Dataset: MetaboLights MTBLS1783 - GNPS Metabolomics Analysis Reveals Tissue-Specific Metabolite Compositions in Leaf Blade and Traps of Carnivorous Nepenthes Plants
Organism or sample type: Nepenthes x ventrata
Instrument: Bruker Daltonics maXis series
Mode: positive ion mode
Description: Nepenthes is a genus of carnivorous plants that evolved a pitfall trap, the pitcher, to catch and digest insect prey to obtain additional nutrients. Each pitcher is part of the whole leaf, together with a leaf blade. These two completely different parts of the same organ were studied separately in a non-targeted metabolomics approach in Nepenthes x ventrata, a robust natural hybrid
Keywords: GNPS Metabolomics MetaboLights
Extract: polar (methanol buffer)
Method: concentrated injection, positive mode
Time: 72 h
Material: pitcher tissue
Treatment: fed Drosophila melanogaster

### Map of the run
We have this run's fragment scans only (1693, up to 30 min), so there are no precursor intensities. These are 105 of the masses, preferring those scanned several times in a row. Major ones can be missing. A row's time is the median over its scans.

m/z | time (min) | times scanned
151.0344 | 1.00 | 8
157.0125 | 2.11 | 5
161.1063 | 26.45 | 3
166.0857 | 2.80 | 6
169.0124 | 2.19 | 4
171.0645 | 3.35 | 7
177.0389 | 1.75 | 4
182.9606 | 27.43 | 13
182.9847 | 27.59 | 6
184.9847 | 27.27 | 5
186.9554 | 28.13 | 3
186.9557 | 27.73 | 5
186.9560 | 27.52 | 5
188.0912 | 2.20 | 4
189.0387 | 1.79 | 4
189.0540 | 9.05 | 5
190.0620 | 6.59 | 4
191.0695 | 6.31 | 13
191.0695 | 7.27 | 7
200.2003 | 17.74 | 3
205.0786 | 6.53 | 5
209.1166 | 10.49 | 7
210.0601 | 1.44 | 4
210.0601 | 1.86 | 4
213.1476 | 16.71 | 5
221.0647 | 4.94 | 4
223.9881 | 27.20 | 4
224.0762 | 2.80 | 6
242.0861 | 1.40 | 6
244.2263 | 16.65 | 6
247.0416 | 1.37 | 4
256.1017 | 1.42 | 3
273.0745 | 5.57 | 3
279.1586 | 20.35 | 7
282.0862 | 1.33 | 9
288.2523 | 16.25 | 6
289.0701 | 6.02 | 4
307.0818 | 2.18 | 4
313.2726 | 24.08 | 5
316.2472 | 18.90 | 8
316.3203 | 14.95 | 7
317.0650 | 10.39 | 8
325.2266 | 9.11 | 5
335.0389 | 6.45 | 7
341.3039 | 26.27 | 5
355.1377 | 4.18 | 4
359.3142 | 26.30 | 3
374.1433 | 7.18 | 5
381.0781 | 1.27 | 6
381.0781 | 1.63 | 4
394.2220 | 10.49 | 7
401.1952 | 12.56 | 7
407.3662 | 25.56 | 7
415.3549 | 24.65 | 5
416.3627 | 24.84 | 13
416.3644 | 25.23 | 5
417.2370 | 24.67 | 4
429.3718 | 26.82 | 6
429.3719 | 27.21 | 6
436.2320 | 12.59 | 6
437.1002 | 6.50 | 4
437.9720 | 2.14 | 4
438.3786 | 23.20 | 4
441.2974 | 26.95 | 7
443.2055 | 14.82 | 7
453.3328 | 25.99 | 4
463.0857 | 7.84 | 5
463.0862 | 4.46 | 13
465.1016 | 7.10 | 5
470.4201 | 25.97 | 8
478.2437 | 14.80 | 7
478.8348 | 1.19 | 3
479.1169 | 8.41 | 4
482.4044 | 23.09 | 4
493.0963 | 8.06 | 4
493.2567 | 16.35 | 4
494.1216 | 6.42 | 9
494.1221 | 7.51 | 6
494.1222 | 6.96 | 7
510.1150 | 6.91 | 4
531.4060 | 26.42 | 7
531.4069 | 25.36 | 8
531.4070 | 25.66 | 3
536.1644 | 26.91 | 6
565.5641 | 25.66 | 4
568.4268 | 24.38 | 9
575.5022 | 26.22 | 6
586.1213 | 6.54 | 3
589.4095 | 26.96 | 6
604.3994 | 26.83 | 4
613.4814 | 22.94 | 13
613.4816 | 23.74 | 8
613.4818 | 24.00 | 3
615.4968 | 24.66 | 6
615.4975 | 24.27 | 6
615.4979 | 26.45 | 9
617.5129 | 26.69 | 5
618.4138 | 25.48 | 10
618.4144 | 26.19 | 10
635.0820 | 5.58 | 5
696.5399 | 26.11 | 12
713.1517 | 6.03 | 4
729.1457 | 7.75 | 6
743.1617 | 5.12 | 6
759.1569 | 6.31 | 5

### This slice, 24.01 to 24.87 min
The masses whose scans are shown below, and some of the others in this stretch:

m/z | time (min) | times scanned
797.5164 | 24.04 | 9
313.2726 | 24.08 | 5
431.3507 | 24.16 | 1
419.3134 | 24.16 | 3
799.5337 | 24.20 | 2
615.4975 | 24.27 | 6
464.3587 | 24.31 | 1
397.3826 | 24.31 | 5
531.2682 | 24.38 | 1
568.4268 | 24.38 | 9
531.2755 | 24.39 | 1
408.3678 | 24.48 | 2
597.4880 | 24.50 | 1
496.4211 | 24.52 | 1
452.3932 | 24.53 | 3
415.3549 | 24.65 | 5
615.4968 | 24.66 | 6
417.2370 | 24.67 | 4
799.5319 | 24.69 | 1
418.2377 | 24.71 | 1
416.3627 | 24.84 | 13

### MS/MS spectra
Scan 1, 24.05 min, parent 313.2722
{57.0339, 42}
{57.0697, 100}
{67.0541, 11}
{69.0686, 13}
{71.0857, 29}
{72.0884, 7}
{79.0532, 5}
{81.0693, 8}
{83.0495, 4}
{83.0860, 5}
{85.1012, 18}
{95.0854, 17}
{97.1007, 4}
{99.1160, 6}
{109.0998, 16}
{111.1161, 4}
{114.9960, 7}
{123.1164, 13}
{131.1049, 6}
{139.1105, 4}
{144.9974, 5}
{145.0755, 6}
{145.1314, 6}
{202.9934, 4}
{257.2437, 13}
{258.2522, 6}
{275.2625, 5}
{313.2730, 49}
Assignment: Likely the lipid MG 16:0 (C19H38O4, [M+H-H2O]+). (p = 0.88).
Fragment ions:
  313.2730 = C19H37O3+ (precursor)
  139.1105 = C9H15O+ loss of C10H22O2
  123.1164 = C9H15+ loss of C10H22O3
  111.1161 = C8H15+
  99.1160 = C7H15+
  97.1007 = C7H13+
  95.0854 = C7H11+
  85.1012 = C6H13+
  83.0860 = C6H11+
  83.0495 = C5H7O+
  81.0693 = C6H9+
  79.0532 = C6H7+
  71.0857 = C5H11+
  67.0541 = C5H7+
  57.0697 = C4H9+
  57.0339 = C3H5O+

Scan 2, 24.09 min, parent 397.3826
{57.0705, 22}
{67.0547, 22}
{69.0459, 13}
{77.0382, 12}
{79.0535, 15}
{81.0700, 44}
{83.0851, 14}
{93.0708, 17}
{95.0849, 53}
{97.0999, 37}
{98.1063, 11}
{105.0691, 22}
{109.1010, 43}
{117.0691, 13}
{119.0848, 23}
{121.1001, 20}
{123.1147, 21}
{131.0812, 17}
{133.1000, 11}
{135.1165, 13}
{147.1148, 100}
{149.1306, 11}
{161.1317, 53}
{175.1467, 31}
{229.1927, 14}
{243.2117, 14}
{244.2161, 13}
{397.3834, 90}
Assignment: Best ion formula, uncertain: C29H49+. (p = 0.59).
Fragment ions:
  397.3834 = C29H49+ (precursor)
  175.1467 = C13H19+
  161.1317 = C12H17+
  135.1165 = C10H15+
  133.1000 = C10H13+
  121.1001 = C9H13+
  119.0848 = C9H11+
  117.0691 = C9H9+
  109.1010 = C8H13+
  105.0691 = C8H9+
  95.0849 = C7H11+
  83.0851 = C6H11+
  81.0700 = C6H9+
  79.0535 = C6H7+
  77.0382 = C6H5+
  67.0547 = C5H7+
  57.0705 = C4H9+

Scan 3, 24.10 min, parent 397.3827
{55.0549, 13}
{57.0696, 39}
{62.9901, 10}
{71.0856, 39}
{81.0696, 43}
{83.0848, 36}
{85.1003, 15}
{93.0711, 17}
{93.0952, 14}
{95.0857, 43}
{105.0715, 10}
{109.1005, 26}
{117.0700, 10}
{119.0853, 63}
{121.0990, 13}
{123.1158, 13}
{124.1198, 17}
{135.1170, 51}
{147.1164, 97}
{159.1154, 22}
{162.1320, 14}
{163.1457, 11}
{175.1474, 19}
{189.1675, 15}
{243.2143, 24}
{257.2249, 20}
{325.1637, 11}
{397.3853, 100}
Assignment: Ranked ion formulas (unconfirmed): C29H49+ 0.60. Under C29H49+: assigned ions: 257.2249 C19H29+, 175.1474 C13H19+, 159.1154 C12H15+, 147.1164 C11H15+, 135.1170 C10H15+, 123.1158 C9H15+, 119.0853 C9H11+, 117.0700 C9H9+, 109.1005 C8H13+, 95.0857 C7H11+, 85.1003 C6H13+, 83.0848 C6H11+, 81.0696 C6H9+, 71.0856 C5H11+, 57.0696 C4H9+, 55.0549 C4H7+. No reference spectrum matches.

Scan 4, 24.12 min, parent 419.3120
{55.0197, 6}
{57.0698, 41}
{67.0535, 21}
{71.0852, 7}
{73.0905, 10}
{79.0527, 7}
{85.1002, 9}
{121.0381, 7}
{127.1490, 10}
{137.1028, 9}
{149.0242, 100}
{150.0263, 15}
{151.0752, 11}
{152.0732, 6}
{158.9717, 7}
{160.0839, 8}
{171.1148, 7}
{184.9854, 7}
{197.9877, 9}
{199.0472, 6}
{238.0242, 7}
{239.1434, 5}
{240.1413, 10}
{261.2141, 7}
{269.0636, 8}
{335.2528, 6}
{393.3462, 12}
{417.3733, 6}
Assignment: Composition C26H43O4+; not identified further. This scan alone may not settle the call.

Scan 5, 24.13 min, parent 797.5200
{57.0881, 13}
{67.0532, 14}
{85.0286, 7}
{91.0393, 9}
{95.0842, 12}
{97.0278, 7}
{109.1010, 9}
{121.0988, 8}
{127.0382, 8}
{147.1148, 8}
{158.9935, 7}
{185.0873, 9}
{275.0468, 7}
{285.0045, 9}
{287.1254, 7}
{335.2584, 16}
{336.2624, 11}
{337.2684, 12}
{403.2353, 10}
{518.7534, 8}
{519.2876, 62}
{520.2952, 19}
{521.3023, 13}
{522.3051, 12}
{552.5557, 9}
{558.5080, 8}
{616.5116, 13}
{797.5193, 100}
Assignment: Small ions: 109.1010 C8H13+, 91.0393 C3H7O3+, 85.0286 C4H5O2+. Formula: undetermined. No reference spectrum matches.

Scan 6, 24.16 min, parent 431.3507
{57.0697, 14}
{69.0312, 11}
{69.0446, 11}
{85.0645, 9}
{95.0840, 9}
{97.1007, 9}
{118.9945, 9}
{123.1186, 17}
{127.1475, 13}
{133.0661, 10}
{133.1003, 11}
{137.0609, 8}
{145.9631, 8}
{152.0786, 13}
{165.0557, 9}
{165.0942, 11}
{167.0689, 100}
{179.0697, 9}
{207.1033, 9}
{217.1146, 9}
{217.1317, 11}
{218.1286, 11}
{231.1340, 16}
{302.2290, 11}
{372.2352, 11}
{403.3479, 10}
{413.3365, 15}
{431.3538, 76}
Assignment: Small ions: 133.1003 C10H13+, 127.1475 C9H19+, 97.1007 C7H13+, 85.0645 C5H9O+, 69.0446 C3H5N2+, 57.0697 C4H9+. Formula: undetermined. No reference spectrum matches.

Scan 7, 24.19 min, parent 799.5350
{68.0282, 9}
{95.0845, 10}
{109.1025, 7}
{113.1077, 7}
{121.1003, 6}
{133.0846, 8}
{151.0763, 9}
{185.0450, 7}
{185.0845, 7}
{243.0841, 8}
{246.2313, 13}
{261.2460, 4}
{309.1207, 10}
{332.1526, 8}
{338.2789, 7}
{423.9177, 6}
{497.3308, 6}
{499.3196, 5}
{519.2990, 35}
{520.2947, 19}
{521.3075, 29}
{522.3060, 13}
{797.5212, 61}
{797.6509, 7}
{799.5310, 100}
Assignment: Small ions: 121.1003 C9H13+, 113.1077 C6H13N2+. Formula: undetermined. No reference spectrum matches.

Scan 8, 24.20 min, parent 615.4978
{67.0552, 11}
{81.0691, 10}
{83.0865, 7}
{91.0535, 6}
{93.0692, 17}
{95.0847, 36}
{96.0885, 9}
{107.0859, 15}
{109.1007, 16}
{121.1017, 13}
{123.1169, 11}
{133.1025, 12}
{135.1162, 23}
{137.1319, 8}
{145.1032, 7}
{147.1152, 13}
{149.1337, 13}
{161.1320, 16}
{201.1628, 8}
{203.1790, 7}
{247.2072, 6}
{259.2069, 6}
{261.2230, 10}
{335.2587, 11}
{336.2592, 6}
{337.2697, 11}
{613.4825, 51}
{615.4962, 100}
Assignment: Best ion formula, uncertain: C39H67O5+. (p = 0.60).
Fragment ions:
  615.4962 = C39H67O5+ (precursor)
  335.2587 = C21H35O3+
  203.1790 = C15H23+
  201.1628 = C15H21+
  161.1320 = C12H17+
  137.1319 = C10H17+
  135.1162 = C10H15+
  123.1169 = C9H15+
  121.1017 = C9H13+
  109.1007 = C8H13+
  107.0859 = C8H11+
  95.0847 = C7H11+
  93.0692 = C7H9+
  91.0535 = C7H7+
  81.0691 = C6H9+

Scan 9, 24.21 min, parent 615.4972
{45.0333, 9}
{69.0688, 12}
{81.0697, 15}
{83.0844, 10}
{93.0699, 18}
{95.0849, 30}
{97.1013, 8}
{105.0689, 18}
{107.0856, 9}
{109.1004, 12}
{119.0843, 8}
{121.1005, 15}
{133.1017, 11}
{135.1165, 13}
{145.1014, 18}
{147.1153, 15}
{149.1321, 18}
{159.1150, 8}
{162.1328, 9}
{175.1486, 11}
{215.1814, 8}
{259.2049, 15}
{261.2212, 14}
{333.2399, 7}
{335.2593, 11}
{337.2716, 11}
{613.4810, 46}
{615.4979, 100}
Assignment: Best ion formula, uncertain: C39H67O5+. (p = 0.51).
Fragment ions:
  615.4979 = C39H67O5+ (precursor)
  337.2716 = C21H37O3+
  261.2212 = C18H29O+
  259.2049 = C18H27O+
  175.1486 = C13H19+
  149.1321 = C11H17+
  145.1014 = C11H13+
  135.1165 = C10H15+
  133.1017 = C10H13+
  121.1005 = C9H13+
  119.0843 = C9H11+
  109.1004 = C8H13+
  107.0856 = C8H11+
  105.0689 = C8H9+
  97.1013 = C7H13+
  95.0849 = C7H11+
  93.0699 = C7H9+
  83.0844 = C6H11+
  81.0697 = C6H9+
  69.0688 = C5H9+
  45.0333 = C2H5O+

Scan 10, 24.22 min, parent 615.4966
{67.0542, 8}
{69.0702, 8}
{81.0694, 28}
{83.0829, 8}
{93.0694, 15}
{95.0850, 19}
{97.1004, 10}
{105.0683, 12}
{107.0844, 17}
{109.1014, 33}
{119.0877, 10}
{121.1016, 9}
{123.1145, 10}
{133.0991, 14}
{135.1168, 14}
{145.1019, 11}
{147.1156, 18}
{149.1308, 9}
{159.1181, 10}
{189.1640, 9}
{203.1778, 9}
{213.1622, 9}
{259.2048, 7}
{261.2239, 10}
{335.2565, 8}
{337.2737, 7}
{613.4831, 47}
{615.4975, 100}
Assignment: Composition C39H67O5+; not identified further. (p = 0.99).
Fragment ions:
  615.4975 = C39H67O5+ (precursor)
  337.2737 = C21H37O3+
  335.2565 = C21H35O3+
  259.2048 = C18H27O+
  189.1640 = C14H21+
  147.1156 = C11H15+
  135.1168 = C10H15+
  121.1016 = C9H13+
  109.1014 = C8H13+
  107.0844 = C8H11+
  97.1004 = C7H13+
  95.0850 = C7H11+
  93.0694 = C7H9+
  81.0694 = C6H9+
  69.0702 = C5H9+
  67.0542 = C5H7+

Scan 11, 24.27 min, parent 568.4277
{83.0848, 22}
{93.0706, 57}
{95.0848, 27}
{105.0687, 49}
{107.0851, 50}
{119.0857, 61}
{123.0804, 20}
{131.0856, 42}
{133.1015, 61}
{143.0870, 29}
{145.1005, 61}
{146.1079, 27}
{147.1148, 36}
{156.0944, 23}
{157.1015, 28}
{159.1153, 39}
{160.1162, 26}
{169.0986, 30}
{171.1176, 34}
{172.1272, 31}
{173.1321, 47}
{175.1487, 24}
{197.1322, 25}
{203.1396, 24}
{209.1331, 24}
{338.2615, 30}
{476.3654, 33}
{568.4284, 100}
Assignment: Small ions: 173.1321 C13H17+, 157.1015 C12H13+, 145.1005 C11H13+, 133.1015 C10H13+, 131.0856 C10H11+, 123.0804 C8H11O+, 119.0857 C9H11+, 107.0851 C8H11+, 95.0848 C7H11+, 83.0848 C6H11+. Formula: undetermined. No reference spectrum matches.

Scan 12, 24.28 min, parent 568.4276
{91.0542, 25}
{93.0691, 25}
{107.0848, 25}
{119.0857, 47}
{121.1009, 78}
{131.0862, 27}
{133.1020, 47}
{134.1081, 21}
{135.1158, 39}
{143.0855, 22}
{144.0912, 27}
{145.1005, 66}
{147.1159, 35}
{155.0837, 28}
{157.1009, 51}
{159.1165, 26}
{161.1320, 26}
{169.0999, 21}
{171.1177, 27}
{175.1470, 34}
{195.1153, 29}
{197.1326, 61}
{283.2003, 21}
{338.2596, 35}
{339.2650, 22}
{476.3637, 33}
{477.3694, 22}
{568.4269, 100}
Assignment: Small ions: 161.1320 C12H17+, 159.1165 C12H15+, 157.1009 C12H13+, 147.1159 C11H15+, 145.1005 C11H13+, 143.0855 C11H11+, 135.1158 C10H15+, 121.1009 C9H13+, 119.0857 C9H11+, 107.0848 C8H11+, 93.0691 C7H9+, 91.0542 C7H7+. Commonly read as 91.0542 (benzyl or tropylium), though other structures fit. Formula: undetermined. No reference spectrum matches.

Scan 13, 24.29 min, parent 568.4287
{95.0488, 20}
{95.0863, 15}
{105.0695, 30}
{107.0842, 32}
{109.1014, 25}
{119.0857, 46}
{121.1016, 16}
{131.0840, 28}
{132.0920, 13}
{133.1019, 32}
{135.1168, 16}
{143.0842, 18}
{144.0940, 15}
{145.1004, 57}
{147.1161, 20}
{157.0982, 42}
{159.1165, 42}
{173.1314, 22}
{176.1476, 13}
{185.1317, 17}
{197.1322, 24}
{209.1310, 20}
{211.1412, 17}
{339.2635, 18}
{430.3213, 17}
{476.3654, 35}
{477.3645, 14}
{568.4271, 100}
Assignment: Precursor loses C3H9NO2 to 477.3645. Small ions: 173.1314 C13H17+, 159.1165 C12H15+, 147.1161 C11H15+, 145.1004 C11H13+, 135.1168 C10H15+, 121.1016 C9H13+, 119.0857 C9H11+, 109.1014 C8H13+, 105.0695 C8H9+, 95.0488 C6H7O+. Formula: undetermined. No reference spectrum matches.

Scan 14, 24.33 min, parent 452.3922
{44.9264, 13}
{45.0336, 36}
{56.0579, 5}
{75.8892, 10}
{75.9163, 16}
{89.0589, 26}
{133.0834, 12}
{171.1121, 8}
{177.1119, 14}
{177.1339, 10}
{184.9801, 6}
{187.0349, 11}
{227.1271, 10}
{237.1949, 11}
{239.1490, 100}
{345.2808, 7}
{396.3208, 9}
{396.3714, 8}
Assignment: Best ion formula, uncertain: C24H54NO6+. This scan alone may not settle the call. (p = 0.73).
Candidates for C24H50O6 [M+NH4]+, with the chance of each:
  CCCCCCCCCCCCCCOCCOCCOCCOCCOCCO (0.27)
  CCCCCCCCOCCOCCOCCOCCOCCOCCCCCC (0.06)
  not listed (0.67)
Fragment ions:
  239.1490 = C10H23O6+
  45.0336 = C2H5O+

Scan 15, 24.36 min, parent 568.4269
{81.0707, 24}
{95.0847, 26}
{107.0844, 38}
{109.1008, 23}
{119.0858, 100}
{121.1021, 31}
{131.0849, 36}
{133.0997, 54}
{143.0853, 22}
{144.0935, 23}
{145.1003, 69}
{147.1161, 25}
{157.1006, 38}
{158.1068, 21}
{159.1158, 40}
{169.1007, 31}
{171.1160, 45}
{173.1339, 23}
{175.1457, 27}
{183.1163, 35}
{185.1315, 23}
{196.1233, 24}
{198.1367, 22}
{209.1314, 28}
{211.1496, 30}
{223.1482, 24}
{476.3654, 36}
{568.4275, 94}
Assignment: Small ions: 171.1160 C13H15+, 169.1007 C13H13+, 159.1158 C12H15+, 157.1006 C12H13+, 147.1161 C11H15+, 145.1003 C11H13+, 143.0853 C11H11+, 131.0849 C10H11+, 119.0858 C9H11+, 109.1008 C8H13+, 95.0847 C7H11+. Formula: undetermined. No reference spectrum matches.

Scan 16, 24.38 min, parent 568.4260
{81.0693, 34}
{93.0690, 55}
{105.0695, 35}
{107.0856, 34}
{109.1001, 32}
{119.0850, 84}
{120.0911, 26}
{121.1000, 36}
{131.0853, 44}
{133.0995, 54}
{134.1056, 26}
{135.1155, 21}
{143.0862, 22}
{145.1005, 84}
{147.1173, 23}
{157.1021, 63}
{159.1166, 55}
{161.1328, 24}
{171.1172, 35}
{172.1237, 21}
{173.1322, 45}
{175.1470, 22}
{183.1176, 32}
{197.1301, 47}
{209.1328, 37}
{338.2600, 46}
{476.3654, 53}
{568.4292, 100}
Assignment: Small ions: 173.1322 C13H17+, 161.1328 C12H17+, 159.1166 C12H15+, 145.1005 C11H13+, 131.0853 C10H11+, 119.0850 C9H11+, 107.0856 C8H11+, 105.0695 C8H9+, 93.0690 C7H9+, 81.0693 C6H9+. Formula: undetermined. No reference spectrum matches.

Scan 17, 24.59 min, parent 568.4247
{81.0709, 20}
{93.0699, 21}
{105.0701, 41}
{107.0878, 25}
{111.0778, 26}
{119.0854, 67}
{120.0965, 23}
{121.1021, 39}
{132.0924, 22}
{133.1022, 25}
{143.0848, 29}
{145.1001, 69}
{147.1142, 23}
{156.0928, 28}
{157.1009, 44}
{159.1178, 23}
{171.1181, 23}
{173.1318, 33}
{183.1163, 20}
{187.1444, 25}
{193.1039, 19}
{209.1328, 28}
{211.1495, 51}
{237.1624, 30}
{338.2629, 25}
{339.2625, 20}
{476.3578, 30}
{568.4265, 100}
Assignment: Small ions: 173.1318 C13H17+, 157.1009 C12H13+, 145.1001 C11H13+, 143.0848 C11H11+, 119.0854 C9H11+, 105.0701 C8H9+, 93.0699 C7H9+. Formula: undetermined. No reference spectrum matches.

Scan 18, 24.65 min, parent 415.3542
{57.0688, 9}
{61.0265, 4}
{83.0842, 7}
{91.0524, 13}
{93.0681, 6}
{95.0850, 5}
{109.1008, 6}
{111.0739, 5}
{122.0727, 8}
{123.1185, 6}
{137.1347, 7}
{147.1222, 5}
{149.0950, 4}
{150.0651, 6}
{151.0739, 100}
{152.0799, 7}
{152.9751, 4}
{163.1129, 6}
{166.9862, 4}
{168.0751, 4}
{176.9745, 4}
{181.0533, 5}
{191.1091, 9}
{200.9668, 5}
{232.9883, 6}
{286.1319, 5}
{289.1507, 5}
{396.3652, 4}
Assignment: Best ion formula, uncertain: C28H47O2+. This scan alone may not settle the call.

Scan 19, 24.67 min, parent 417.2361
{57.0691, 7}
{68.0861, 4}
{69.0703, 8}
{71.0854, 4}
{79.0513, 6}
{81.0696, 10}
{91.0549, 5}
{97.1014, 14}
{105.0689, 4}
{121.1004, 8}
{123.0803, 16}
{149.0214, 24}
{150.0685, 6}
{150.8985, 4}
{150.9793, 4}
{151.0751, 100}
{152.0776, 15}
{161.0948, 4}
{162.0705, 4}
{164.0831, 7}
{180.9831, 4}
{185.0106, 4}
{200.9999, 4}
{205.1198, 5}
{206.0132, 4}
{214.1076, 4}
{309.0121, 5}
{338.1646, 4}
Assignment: Best ion formula, uncertain: C23H33N2O5+. This scan alone may not settle the call. (p = 0.75).
Fragment ions:
  214.1076 = C10H16NO4+
  151.0751 = C9H11O2+
  123.0803 = C8H11O+
  121.1004 = C9H13+
  105.0689 = C8H9+
  97.1014 = C7H13+
  91.0549 = C7H7+
  81.0696 = C6H9+
  71.0854 = C5H11+
  69.0703 = C5H9+
  57.0691 = C4H9+

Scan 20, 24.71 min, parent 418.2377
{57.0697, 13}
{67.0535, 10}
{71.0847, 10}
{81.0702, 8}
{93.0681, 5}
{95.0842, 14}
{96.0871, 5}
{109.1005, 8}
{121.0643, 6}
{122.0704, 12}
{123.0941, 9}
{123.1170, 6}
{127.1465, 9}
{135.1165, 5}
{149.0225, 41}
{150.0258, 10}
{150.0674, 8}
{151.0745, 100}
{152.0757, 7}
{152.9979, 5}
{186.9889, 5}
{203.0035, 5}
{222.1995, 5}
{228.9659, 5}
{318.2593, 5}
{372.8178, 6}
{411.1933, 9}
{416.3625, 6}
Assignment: Small ions: 135.1165 C10H15+, 123.1170 C9H15+, 122.0704 C6H8N3+, 121.0643 C8H9O+, 109.1005 C8H13+, 81.0702 C6H9+, 71.0847 C5H11+, 67.0535 C5H7+, 57.0697 C4H9+. Formula: undetermined. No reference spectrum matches.

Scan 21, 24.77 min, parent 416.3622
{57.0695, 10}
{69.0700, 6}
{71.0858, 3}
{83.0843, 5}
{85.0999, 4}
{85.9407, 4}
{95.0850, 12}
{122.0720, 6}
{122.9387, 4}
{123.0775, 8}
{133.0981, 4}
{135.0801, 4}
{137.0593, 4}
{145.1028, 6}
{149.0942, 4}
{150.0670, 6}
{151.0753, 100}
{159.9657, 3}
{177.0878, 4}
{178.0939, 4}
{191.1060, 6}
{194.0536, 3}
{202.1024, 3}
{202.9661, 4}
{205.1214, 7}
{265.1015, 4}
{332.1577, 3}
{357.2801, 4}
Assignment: Small ions: 95.0850 C7H11+, 69.0700 C5H9+, 57.0695 C4H9+. Formula: undetermined. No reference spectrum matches.

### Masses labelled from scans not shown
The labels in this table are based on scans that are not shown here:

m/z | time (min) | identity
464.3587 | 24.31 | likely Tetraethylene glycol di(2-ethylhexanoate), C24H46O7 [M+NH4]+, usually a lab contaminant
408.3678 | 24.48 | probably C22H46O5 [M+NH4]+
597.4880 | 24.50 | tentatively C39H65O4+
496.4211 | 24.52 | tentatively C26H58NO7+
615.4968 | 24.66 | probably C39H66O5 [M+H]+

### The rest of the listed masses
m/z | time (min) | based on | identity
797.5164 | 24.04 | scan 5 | unknown
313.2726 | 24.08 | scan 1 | likely MG 16:0, C19H38O4 [M+H-H2O]+
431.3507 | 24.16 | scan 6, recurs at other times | unknown (perhaps background, or a peak's tail)
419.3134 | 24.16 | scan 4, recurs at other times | probably C26H43O4+ (perhaps background, or a peak's tail)
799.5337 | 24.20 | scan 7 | unknown
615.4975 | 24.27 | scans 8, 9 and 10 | tentatively C39H67O5+
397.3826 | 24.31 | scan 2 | tentatively C29H49+
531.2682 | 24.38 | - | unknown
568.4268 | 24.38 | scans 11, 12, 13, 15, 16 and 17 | unknown
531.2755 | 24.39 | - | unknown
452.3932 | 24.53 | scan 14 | tentatively C24H54NO6+
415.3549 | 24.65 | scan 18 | tentatively C28H47O2+
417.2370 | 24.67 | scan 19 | tentatively C23H33N2O5+
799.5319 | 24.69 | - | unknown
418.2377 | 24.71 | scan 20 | unknown
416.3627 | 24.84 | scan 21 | unknown